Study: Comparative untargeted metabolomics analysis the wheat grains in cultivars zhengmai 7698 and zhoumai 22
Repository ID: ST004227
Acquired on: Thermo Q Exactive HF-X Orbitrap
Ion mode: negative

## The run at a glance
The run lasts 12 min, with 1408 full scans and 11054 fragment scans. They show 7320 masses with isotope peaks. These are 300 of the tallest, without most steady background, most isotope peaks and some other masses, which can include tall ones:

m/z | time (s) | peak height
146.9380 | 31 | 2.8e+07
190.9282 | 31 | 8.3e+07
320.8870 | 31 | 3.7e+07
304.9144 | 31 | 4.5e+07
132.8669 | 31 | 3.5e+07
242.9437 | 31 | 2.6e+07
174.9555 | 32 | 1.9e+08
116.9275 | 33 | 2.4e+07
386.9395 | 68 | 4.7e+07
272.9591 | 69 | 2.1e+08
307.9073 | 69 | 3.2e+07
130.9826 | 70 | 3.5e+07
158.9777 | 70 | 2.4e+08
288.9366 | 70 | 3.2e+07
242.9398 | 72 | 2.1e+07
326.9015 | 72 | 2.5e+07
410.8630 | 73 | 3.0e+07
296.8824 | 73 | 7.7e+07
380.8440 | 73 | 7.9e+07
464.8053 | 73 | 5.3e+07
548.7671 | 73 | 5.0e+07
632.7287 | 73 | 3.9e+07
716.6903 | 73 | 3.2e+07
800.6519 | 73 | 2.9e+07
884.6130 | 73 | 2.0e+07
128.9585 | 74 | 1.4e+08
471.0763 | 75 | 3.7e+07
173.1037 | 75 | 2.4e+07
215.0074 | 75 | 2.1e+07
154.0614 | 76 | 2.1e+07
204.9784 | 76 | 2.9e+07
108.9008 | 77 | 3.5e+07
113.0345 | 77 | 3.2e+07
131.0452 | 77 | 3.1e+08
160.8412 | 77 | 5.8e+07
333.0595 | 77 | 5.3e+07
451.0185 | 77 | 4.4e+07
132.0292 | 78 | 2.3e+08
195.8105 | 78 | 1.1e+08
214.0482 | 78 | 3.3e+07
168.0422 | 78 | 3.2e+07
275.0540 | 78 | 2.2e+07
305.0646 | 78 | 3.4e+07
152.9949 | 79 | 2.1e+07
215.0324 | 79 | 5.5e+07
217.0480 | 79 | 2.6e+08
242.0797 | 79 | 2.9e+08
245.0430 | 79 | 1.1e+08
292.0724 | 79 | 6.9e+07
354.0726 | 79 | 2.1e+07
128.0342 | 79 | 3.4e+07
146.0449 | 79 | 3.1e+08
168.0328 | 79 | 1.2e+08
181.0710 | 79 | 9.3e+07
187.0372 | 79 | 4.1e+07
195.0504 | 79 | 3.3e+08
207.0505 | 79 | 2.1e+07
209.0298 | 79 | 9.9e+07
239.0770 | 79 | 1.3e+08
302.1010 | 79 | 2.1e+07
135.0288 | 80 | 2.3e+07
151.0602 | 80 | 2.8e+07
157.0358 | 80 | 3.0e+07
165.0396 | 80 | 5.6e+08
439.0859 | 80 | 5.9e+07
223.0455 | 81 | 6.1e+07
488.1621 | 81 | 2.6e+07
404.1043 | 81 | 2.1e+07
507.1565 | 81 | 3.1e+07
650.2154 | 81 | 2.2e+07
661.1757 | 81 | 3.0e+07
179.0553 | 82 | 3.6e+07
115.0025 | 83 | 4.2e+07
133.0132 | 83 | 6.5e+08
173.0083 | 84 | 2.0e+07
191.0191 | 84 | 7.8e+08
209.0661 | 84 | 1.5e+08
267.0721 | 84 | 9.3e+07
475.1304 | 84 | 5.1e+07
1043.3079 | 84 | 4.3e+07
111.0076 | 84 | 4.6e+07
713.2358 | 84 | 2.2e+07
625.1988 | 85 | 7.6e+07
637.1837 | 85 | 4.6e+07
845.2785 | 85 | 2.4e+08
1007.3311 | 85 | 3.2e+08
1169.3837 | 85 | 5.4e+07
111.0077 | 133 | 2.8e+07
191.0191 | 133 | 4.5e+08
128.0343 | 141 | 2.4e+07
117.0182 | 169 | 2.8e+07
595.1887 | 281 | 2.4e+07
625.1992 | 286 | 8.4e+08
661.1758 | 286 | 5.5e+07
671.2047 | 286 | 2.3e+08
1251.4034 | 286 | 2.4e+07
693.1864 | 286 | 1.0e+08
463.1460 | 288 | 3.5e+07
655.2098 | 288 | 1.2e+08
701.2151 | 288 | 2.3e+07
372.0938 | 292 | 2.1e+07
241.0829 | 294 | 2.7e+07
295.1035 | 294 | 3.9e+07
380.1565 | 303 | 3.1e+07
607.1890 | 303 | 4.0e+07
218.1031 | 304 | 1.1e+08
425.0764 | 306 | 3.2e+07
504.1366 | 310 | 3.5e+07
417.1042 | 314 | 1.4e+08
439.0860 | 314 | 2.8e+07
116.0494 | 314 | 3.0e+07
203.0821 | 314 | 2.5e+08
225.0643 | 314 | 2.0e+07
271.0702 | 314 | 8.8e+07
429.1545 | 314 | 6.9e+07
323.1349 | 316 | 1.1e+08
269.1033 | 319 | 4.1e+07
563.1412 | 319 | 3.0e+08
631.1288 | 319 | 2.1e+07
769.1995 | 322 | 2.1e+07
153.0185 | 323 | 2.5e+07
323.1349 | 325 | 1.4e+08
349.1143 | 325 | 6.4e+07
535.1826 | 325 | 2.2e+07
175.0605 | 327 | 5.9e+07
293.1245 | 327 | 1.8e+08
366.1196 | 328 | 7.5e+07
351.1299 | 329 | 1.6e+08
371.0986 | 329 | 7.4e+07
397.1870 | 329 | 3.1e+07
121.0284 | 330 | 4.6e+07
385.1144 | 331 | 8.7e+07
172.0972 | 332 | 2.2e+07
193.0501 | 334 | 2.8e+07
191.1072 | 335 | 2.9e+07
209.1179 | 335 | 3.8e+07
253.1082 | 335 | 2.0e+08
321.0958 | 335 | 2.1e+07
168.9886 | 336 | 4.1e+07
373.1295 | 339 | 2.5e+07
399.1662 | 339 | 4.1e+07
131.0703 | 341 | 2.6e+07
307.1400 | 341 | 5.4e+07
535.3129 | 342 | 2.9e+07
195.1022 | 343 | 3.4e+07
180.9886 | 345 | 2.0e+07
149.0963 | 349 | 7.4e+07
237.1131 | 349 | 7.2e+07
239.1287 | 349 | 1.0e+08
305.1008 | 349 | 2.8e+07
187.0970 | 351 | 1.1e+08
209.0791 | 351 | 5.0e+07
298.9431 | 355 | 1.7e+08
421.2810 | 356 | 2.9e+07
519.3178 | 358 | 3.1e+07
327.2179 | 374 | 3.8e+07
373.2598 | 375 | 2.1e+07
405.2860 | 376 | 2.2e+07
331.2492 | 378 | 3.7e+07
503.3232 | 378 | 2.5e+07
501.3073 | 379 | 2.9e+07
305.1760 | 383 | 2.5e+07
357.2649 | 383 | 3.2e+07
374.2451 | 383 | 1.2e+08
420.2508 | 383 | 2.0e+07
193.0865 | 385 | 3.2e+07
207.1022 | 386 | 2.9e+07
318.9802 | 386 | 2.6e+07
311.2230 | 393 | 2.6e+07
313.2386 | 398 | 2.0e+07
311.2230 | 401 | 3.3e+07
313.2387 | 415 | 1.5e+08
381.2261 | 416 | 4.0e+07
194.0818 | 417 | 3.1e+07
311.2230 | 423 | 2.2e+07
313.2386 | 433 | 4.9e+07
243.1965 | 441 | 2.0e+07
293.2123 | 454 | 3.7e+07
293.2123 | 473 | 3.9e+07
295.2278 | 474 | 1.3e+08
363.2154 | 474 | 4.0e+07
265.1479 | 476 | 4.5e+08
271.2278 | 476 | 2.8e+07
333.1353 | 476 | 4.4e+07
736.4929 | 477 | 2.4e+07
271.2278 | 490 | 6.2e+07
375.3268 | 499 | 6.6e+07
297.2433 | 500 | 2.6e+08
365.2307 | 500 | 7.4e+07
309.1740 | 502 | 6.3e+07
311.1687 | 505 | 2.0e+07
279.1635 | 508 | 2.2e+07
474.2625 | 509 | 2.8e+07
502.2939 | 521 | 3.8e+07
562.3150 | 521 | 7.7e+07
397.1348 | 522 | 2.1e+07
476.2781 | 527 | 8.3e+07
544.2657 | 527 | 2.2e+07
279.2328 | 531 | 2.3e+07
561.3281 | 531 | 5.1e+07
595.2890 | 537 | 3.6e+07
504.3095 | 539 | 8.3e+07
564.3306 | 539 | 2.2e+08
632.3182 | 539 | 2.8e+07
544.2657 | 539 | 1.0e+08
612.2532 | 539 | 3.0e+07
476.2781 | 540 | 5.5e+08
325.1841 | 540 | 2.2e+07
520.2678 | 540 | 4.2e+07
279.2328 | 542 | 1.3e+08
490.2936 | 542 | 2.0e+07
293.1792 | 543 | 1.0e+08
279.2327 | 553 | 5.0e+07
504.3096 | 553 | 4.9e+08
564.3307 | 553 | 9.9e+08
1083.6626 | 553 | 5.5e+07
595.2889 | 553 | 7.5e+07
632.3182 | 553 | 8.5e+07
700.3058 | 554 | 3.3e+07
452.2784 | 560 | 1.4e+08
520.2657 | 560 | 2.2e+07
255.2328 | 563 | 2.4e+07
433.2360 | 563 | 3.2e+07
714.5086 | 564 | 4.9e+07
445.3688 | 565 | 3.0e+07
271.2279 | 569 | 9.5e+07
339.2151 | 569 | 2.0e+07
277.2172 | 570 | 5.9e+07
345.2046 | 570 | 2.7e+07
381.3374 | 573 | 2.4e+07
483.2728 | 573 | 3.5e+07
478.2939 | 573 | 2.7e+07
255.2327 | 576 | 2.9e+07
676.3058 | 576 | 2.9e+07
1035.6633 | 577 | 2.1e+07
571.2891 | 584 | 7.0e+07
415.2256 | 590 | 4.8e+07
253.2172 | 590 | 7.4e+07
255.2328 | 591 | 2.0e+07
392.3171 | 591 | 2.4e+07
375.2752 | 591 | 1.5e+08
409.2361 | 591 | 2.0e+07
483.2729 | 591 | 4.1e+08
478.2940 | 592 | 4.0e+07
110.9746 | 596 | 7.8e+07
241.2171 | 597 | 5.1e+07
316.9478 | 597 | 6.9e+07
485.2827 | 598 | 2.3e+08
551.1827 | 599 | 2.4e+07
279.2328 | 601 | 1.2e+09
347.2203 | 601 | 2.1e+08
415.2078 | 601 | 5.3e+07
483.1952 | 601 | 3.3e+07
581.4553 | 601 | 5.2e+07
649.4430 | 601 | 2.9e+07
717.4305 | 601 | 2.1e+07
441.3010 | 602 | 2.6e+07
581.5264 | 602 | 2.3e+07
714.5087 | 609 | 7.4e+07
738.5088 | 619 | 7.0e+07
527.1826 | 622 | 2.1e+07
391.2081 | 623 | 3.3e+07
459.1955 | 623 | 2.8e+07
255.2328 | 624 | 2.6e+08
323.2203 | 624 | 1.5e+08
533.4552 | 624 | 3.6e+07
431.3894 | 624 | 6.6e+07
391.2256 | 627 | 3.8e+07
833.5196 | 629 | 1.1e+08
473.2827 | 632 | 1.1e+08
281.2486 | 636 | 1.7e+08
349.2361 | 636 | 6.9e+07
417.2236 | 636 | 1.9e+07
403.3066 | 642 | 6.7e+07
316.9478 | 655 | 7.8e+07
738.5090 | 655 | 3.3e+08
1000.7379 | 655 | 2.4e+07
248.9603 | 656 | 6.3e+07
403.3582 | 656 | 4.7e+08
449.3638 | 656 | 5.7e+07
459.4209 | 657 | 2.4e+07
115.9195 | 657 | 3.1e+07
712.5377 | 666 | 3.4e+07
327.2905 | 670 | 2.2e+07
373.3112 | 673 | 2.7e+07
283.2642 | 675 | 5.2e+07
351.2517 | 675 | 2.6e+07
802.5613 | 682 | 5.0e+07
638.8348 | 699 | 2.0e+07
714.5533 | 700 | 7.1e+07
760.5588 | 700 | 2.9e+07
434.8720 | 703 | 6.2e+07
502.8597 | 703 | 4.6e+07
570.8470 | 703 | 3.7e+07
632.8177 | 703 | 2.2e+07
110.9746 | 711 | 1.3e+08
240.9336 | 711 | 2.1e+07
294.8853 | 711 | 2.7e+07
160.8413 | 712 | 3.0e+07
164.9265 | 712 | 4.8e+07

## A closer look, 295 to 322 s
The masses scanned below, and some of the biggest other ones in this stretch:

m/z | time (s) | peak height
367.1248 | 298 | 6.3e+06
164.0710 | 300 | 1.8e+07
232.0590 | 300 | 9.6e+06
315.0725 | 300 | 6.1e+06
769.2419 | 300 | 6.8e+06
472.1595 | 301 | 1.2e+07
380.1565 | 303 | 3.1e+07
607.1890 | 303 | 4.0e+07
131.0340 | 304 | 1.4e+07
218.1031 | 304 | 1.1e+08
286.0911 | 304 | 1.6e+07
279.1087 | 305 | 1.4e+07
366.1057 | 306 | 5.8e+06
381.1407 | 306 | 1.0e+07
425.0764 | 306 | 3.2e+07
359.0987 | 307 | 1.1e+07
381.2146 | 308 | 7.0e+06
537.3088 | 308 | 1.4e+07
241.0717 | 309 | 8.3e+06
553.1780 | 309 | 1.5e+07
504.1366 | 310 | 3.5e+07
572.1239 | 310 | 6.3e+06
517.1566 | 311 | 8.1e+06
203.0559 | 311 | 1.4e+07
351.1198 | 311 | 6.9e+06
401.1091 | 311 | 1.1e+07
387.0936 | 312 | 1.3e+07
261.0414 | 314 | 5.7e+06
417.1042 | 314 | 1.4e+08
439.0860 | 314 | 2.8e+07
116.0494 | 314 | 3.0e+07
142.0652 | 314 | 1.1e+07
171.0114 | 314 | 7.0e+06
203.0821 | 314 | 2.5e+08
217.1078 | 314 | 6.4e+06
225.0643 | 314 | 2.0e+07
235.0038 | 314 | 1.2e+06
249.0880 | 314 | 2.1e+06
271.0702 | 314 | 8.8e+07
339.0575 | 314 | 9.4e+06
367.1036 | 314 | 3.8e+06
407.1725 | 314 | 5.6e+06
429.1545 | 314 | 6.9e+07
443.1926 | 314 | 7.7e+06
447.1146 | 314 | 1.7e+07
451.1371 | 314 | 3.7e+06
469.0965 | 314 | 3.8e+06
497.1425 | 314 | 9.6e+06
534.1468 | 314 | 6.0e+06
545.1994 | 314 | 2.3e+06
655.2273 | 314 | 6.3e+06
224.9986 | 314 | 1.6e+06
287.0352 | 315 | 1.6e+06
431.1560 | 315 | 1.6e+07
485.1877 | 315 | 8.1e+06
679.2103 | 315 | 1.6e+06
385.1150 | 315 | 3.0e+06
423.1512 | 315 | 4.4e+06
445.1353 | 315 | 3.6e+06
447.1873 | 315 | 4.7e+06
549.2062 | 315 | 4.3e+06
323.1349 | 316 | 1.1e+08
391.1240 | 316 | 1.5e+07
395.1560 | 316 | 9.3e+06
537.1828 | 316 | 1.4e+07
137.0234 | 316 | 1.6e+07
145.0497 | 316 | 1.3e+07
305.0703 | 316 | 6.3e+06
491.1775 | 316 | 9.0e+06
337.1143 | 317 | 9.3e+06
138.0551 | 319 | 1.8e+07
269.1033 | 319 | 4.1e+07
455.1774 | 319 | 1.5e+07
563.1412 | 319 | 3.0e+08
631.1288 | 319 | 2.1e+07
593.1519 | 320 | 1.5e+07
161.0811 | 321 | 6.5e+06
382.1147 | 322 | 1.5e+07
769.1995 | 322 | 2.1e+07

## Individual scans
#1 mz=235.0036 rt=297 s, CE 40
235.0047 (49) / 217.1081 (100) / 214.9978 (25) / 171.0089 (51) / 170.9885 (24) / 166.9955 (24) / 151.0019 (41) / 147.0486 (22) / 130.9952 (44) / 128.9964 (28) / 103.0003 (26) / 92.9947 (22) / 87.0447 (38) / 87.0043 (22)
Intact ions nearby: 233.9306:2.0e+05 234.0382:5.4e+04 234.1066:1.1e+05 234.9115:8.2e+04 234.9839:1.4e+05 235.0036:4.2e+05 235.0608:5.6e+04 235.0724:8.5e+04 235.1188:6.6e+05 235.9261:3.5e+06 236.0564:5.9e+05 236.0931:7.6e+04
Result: No formula scored well. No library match. The spectrum may be mixed.

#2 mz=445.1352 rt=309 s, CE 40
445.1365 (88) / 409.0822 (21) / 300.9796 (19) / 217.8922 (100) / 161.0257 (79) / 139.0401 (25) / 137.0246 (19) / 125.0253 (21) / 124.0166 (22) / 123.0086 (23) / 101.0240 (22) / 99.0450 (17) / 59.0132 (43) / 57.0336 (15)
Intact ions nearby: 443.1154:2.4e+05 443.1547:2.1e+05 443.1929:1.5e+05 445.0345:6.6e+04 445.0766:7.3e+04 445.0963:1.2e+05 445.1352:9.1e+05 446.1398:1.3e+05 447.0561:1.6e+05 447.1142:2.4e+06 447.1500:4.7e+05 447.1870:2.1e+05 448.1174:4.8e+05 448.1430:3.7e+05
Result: No formula scored well. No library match.

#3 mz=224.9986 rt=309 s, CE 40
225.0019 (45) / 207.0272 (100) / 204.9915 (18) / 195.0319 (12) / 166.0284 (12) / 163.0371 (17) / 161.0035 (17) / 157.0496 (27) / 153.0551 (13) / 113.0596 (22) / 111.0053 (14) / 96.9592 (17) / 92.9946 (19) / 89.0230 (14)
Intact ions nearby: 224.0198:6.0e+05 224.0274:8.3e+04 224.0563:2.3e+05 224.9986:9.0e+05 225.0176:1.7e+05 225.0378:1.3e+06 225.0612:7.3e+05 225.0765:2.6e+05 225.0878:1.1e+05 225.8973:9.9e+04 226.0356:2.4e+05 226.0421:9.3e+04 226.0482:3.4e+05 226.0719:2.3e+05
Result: No formula scored well. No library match. The spectrum may be mixed.

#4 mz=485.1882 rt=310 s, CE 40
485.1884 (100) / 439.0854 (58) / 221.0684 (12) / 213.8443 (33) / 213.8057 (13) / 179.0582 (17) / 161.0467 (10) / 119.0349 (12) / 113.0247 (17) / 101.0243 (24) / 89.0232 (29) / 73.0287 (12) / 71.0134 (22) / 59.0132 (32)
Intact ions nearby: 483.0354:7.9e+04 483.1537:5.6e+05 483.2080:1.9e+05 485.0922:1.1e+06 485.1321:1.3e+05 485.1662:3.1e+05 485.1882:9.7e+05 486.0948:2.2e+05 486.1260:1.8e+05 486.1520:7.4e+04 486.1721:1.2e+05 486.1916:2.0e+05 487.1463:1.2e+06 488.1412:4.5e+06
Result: No formula scored well. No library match. The spectrum may be mixed.

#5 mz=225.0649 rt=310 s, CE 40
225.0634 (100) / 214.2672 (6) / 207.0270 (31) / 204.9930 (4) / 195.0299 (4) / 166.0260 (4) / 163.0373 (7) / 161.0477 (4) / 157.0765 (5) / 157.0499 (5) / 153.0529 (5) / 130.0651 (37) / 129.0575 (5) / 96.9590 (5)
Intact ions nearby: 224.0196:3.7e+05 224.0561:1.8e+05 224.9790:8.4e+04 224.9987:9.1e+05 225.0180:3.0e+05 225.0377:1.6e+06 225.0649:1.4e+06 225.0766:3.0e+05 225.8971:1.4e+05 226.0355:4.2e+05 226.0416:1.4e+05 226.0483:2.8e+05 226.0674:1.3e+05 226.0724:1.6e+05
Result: Composition C11H10N2NaO2-; not identified further. This ion alone may not settle the call. The spectrum may be mixed.

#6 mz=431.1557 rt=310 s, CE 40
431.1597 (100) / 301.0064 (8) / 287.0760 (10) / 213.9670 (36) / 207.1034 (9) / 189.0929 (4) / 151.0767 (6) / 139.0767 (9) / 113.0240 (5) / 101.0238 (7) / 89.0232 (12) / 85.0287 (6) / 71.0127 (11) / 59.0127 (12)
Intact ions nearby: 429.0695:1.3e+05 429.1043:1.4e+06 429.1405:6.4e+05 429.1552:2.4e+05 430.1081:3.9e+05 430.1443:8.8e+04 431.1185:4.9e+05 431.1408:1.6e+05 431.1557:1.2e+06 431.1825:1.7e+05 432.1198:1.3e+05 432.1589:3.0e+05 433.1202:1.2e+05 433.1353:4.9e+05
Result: No formula scored well. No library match.

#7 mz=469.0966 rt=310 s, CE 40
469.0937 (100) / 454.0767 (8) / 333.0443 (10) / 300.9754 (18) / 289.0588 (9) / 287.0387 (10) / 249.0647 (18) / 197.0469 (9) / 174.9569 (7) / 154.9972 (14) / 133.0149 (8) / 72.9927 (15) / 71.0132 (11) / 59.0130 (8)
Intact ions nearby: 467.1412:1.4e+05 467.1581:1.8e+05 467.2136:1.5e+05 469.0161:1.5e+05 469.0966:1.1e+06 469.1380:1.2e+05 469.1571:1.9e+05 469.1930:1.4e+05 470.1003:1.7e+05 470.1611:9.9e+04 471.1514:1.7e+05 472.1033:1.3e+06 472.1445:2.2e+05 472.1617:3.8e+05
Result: No formula scored well. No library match.

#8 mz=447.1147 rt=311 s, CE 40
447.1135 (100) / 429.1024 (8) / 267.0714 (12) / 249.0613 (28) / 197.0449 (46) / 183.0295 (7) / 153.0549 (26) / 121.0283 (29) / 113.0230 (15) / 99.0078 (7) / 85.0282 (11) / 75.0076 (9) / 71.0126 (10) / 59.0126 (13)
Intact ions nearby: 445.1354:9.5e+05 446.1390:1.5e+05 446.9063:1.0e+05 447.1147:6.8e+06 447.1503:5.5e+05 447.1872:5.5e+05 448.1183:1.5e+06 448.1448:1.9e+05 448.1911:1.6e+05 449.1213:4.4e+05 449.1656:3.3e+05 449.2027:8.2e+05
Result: Composition C18H23O13-; not identified further. Class: Tannins.

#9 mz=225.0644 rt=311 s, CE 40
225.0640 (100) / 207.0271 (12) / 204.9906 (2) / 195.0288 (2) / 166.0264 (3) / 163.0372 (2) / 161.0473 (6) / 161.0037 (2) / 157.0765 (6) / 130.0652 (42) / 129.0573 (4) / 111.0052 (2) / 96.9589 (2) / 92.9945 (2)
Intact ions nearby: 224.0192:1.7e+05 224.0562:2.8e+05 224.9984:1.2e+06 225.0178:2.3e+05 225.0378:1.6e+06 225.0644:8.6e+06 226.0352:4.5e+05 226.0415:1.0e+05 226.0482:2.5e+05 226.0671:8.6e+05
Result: Composition C11H10N2NaO2-; not identified further. Class: Indoles and derivatives. This ion alone may not settle the call.

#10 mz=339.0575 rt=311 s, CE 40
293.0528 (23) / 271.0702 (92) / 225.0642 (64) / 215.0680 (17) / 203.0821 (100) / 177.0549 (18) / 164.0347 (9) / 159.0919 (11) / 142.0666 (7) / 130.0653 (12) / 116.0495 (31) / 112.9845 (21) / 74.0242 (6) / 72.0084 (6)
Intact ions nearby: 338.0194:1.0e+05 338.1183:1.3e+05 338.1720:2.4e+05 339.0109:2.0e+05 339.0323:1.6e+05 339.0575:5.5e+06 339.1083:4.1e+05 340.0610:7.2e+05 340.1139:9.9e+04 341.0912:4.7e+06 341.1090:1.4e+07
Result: No formula scored well. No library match.

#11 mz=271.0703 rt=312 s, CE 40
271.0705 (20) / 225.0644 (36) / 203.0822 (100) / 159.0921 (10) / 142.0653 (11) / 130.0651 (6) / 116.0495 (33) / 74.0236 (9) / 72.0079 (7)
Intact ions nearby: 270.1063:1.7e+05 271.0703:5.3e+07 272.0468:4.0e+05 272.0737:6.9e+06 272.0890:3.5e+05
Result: Composition C12H12N2NaO4-; not identified further. Class: Indoles and derivatives. This ion alone may not settle the call.

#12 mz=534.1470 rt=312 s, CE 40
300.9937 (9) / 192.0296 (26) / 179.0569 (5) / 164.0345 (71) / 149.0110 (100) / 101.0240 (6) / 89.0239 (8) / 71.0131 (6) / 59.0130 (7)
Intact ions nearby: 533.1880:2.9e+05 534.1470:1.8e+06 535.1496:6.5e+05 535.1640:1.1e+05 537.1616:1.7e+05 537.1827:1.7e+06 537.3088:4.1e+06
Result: Composition C21H28NO15-; not identified further. Class: Benzoxazines.

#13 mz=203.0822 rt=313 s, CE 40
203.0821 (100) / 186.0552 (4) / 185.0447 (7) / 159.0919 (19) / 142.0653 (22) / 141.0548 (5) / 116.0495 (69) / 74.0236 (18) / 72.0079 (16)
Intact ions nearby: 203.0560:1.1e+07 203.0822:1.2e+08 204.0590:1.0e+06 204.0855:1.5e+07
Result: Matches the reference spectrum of Tryptophan. Formula C11H12N2O2, ion [M-H]-, structure c1ccc2[nH]cc(CC(N)C(=O)O)c2c1. Class: Organoheterocyclic compounds > Indoles and derivatives.

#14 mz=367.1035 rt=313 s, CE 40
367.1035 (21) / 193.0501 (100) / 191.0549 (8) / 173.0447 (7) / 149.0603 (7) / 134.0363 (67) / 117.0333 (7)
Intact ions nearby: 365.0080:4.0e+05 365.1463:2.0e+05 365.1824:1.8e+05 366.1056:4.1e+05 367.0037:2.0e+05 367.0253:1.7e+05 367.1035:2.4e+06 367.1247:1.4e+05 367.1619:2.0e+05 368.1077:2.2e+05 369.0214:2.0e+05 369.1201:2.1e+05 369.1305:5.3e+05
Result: [M-H]- of 3-O-Feruloylquinic acid (C17H20O9); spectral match. c1(C=CC(=O)OC2CC(O)(C(=O)O)CC(O)C2O)ccc(O)c(OC)c1. Belongs to Organic oxygen compounds > Organooxygen compounds.

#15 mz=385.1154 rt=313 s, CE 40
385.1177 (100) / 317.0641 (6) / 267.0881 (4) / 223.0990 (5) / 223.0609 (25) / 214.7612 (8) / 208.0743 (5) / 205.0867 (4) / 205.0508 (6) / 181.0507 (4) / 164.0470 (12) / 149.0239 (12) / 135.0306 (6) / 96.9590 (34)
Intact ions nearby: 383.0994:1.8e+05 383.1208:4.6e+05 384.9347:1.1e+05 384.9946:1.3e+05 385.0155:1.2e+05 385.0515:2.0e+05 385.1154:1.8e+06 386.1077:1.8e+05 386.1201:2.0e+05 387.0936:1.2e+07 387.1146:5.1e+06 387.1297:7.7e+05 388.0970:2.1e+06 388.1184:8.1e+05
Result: Losses from the precursor: C6H10O5 to 223.0609, C6H12O6 to 205.0508. No formula scored well. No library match.

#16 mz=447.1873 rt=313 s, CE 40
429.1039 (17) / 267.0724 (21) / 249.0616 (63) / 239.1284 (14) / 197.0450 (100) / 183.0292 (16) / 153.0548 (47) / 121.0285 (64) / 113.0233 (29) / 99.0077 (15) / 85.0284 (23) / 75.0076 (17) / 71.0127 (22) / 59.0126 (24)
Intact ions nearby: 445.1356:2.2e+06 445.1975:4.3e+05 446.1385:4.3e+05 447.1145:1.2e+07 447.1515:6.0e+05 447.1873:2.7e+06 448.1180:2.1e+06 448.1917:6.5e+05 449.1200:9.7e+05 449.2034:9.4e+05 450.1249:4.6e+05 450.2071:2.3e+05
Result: Likely formula C19H30O9 ([M+HCOO]-, ion C20H31O11-). The spectrum may be mixed.

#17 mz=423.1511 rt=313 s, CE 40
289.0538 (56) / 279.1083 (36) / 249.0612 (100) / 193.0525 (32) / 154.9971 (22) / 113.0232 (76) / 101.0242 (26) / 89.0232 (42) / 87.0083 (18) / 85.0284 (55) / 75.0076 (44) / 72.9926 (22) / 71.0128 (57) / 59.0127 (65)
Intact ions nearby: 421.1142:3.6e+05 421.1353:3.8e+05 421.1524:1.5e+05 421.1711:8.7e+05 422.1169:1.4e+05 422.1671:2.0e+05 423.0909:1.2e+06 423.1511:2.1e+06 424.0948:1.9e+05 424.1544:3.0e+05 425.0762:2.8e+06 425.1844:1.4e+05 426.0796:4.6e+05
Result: No formula scored well. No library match.

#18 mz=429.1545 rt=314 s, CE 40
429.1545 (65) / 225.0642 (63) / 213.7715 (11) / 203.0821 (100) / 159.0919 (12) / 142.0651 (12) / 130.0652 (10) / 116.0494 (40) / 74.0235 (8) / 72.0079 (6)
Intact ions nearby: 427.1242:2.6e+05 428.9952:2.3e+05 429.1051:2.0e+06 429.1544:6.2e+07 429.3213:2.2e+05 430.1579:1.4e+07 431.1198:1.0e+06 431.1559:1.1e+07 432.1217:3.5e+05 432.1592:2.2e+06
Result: Appears at about the same time as scan 13, and the two masses fit one molecule, C11H12N2O2, as [M-H]- there and [2M+Na-2H]- here. Tryptophan, C11H12N2O2, [2M+Na-2H]-, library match (level 2). SMILES C(N)(Cc1c[nH]c2ccccc12)C(=O)O. (Indoles and derivatives)

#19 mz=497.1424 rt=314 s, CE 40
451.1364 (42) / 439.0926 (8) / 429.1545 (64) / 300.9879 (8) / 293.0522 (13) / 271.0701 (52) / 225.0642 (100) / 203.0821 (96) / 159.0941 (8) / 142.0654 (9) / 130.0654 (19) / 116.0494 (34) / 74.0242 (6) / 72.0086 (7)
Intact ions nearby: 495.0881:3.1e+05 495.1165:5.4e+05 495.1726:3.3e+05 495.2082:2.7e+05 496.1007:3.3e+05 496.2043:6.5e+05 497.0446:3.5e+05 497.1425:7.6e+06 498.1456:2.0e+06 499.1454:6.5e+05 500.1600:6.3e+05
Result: No formula scored well. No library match.

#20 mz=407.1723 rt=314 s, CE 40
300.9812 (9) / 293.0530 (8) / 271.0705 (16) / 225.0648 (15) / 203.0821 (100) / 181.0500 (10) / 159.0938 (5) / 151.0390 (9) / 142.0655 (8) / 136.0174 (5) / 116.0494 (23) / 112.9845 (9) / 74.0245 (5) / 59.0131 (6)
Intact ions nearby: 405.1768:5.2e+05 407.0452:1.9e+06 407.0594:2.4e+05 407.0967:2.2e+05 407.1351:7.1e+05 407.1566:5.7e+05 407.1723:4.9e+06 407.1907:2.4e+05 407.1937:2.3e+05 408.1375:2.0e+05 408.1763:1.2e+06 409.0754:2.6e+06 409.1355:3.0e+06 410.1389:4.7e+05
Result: Appears at about the same time as scan 13, and the two masses fit one molecule, C11H12N2O2, as [M-H]- there and [2M-H]- here. That would make the ion C22H23N4O4-.

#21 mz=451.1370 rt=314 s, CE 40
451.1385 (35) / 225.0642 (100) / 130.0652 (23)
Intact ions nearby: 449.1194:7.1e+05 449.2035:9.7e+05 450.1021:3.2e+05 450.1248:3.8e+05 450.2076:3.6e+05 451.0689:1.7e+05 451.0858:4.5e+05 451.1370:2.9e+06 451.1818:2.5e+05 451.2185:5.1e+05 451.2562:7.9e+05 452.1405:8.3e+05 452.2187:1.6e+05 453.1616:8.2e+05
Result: The ion at 225.0642 would be the monomer if this is a proton-bound dimer. No formula scored well. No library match.

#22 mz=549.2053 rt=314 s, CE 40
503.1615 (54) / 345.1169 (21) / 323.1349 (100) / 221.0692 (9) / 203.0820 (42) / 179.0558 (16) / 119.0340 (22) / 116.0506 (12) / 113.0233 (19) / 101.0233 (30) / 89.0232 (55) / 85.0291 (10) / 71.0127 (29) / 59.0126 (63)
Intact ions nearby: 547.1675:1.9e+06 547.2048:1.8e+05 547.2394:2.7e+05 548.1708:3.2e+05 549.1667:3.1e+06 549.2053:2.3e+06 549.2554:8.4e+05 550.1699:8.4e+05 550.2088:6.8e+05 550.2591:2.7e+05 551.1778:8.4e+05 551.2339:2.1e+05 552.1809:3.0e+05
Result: No formula scored well. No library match. The spectrum may be mixed.

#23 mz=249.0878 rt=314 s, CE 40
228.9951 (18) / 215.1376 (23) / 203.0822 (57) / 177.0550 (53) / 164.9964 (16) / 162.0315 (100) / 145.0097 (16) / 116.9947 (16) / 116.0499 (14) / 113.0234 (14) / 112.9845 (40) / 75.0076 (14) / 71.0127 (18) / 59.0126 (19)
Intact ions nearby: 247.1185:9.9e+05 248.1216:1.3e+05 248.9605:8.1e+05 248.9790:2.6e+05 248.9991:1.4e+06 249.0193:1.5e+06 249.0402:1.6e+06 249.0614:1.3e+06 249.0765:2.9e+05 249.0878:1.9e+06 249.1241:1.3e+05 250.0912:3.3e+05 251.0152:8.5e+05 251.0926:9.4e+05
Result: Comes out with scan 13, and together they fit one molecule, C11H12N2O2, as [M-H]- there and [M+HCOO]- here. So this ion is probably C12H13N2O4-.

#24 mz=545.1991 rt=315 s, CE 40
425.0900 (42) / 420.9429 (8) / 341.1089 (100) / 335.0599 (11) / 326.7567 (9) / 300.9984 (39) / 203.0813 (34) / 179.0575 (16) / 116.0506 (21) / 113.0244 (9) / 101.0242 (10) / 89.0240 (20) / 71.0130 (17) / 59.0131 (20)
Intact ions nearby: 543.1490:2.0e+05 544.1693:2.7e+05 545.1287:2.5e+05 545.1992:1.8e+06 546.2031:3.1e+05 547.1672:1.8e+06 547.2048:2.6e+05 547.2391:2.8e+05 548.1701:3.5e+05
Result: Best ion formula, uncertain: C23H33N2O13-. This ion alone may not settle the call.

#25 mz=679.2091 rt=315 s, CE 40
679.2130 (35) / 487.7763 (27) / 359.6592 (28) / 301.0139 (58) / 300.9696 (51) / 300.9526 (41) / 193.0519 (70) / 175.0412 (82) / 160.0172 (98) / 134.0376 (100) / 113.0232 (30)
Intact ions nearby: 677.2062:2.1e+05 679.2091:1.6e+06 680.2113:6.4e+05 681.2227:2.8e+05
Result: Best ion formula, uncertain: C28H39O19-. A better scan would help confirm this.

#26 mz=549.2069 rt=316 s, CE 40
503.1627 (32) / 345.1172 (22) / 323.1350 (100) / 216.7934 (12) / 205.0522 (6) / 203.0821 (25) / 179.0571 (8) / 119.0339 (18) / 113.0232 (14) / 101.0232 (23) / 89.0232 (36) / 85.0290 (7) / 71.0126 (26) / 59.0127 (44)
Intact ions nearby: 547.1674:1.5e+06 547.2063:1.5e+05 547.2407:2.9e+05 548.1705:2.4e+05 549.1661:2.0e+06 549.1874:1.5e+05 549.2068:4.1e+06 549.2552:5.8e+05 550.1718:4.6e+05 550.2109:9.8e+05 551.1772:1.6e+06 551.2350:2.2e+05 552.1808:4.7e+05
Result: Losses from the precursor: C2H6O to 503.1627. No formula scored well. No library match.

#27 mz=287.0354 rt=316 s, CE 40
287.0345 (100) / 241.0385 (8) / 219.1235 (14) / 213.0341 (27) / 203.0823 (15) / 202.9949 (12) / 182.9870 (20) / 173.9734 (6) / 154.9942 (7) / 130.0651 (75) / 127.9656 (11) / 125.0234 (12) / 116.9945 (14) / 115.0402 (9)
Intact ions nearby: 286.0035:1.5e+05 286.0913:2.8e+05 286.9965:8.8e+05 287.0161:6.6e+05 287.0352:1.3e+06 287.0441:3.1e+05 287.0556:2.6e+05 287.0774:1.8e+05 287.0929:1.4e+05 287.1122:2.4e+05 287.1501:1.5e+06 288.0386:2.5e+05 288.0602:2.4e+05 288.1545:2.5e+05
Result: Losses from the precursor: C2H2O3 to 213.0341. No formula scored well. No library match. The spectrum may be mixed.

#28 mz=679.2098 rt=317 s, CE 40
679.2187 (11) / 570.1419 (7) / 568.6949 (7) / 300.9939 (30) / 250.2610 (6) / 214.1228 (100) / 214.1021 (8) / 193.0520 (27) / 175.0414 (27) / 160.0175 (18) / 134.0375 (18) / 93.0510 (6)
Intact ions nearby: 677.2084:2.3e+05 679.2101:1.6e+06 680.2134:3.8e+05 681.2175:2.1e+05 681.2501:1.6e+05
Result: Best ion formula, uncertain: C28H39O19-. A better scan would help confirm this.

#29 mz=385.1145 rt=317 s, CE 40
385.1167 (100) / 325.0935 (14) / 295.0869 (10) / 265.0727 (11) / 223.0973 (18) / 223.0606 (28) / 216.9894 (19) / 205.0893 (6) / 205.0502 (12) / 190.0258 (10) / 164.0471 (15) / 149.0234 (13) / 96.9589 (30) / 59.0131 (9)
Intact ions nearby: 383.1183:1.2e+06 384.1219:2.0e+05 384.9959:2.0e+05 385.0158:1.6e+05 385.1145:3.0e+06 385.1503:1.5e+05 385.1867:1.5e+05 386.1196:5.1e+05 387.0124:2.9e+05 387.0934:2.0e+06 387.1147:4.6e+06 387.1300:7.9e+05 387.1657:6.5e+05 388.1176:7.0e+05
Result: Losses from the precursor: C6H10O5 to 223.0606, C6H12O6 to 205.0502. No formula scored well. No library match.

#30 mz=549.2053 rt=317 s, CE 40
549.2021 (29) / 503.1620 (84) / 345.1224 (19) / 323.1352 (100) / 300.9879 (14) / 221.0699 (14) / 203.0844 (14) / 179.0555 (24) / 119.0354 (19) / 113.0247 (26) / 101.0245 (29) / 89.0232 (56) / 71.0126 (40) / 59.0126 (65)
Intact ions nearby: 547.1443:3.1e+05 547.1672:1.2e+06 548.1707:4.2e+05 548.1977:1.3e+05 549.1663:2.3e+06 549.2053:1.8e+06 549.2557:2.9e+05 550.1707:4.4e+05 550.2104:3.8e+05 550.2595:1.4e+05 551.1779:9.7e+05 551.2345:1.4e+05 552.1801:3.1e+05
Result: No formula scored well. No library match. The spectrum may be mixed.

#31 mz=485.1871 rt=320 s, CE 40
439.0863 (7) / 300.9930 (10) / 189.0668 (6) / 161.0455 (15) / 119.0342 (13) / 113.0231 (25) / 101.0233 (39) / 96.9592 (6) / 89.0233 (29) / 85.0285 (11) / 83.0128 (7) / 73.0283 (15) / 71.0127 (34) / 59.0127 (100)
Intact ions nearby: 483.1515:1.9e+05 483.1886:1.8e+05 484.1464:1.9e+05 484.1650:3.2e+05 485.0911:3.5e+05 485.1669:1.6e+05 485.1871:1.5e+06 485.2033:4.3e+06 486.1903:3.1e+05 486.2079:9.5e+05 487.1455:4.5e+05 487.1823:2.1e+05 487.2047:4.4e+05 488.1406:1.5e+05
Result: Composition C19H33O14-; not identified further.

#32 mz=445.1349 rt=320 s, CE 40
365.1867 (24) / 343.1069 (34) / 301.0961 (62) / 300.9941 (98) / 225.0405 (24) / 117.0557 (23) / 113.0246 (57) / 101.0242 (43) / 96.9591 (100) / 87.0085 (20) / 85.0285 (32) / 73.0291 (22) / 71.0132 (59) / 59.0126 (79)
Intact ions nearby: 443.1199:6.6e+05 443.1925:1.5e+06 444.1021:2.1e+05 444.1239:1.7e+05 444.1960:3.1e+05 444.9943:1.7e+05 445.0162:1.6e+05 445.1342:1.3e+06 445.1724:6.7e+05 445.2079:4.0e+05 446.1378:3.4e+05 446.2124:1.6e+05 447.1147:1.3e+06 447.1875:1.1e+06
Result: No formula scored well. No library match. The spectrum may be mixed.

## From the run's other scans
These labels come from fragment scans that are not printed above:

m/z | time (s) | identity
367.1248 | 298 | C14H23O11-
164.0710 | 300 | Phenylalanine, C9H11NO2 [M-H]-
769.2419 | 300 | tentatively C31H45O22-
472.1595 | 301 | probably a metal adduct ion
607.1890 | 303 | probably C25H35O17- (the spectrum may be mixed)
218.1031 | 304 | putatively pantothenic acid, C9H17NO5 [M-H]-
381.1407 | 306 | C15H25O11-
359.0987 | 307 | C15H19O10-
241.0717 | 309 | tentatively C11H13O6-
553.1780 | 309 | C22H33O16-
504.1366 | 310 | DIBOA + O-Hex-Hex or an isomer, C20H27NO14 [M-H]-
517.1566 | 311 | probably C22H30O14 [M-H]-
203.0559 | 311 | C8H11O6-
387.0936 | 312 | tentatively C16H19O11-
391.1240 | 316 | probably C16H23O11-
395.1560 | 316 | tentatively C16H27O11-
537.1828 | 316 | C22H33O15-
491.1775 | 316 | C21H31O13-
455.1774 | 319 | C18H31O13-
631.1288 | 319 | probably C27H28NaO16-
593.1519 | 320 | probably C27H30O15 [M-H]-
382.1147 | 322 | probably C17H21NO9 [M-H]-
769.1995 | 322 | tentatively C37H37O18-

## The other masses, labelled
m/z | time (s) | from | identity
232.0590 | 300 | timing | probably [M-H+HCOONa]- of the molecule that gives 164.0710 (Phenylalanine)
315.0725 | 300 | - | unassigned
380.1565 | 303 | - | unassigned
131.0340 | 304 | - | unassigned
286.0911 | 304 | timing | probably [M-H+HCOONa]- of the molecule that gives 218.1031 (putatively pantothenic acid)
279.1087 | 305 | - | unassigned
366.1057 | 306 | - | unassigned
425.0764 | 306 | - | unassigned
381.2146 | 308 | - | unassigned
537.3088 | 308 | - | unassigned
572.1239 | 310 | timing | probably [M-H+HCOONa]- of the molecule that gives 504.1366 (DIBOA + O-Hex-Hex or an isomer)
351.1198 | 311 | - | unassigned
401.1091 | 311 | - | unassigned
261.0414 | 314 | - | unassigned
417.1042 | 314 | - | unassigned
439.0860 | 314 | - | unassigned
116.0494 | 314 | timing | probably an in-source fragment of the molecule that gives 203.0821 (putatively Tryptophan)
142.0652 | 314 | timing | probably an in-source fragment of the molecule that gives 203.0821 (putatively Tryptophan)
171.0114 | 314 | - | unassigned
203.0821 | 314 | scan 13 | putatively Tryptophan, C11H12N2O2 [M-H]-
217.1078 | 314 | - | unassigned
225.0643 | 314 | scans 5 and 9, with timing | probably [M+Na-2H]- of the molecule that gives 203.0821 (putatively Tryptophan)
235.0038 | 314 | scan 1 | unassigned
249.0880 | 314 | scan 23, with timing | probably [M+HCOO]- of the molecule that gives 203.0821 (putatively Tryptophan)
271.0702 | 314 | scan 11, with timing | probably [M-H+HCOONa]- of the molecule that gives 203.0821 (putatively Tryptophan)
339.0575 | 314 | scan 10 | unassigned
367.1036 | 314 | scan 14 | putatively 3-O-Feruloylquinic acid, C17H20O9 [M-H]-
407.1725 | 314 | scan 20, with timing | probably [2M-H]- of the molecule that gives 203.0821 (putatively Tryptophan)
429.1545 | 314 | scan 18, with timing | probably [2M+Na-2H]- of the molecule that gives 203.0821 (putatively Tryptophan)
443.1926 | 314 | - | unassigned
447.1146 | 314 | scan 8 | C18H23O13-
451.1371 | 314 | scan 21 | unassigned
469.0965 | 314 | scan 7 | unassigned
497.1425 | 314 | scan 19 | unassigned
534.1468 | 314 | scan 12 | C21H28NO15-
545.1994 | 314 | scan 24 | tentatively C23H33N2O13-
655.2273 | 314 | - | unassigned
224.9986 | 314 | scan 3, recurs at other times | unassigned (perhaps background, or a peak's tail)
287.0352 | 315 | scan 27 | unassigned
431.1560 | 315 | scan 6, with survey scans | probably an isotope peak of 429.1545
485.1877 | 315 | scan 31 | C19H33O14-
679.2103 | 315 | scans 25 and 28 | tentatively C28H39O19-
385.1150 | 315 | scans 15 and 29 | unassigned
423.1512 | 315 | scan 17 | unassigned
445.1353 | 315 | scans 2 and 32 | unassigned
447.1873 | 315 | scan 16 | probably C19H30O9 [M+HCOO]- (the spectrum may be mixed)
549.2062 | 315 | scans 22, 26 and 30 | unassigned
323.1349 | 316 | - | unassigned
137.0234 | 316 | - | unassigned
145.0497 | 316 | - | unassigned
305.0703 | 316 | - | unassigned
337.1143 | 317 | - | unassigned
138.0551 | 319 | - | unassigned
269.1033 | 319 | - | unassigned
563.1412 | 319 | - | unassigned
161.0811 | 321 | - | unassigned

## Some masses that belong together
- At 300 s, 2 masses probably come from one molecule, Phenylalanine (C9H11NO2): 164.0710 [M-H]- and 232.0590 [M-H+HCOONa]-.
- At 304 s, 2 masses probably come from one molecule, putatively pantothenic acid (C9H17NO5): 218.1031 [M-H]- and 286.0911 [M-H+HCOONa]-.
- At 310 s, 2 masses probably come from one molecule, DIBOA + O-Hex-Hex or an isomer (C20H27NO14): 504.1366 [M-H]- and 572.1239 [M-H+HCOONa]-.
- At 314 s, 8 masses probably come from one molecule, putatively Tryptophan (C11H12N2O2): 203.0821 [M-H]-, 249.0880 [M+HCOO]-, 225.0643 [M+Na-2H]-, 271.0702 [M-H+HCOONa]-, 407.1725 [2M-H]-, 429.1545 [2M+Na-2H]-, 116.0494 fragment and 142.0652 fragment.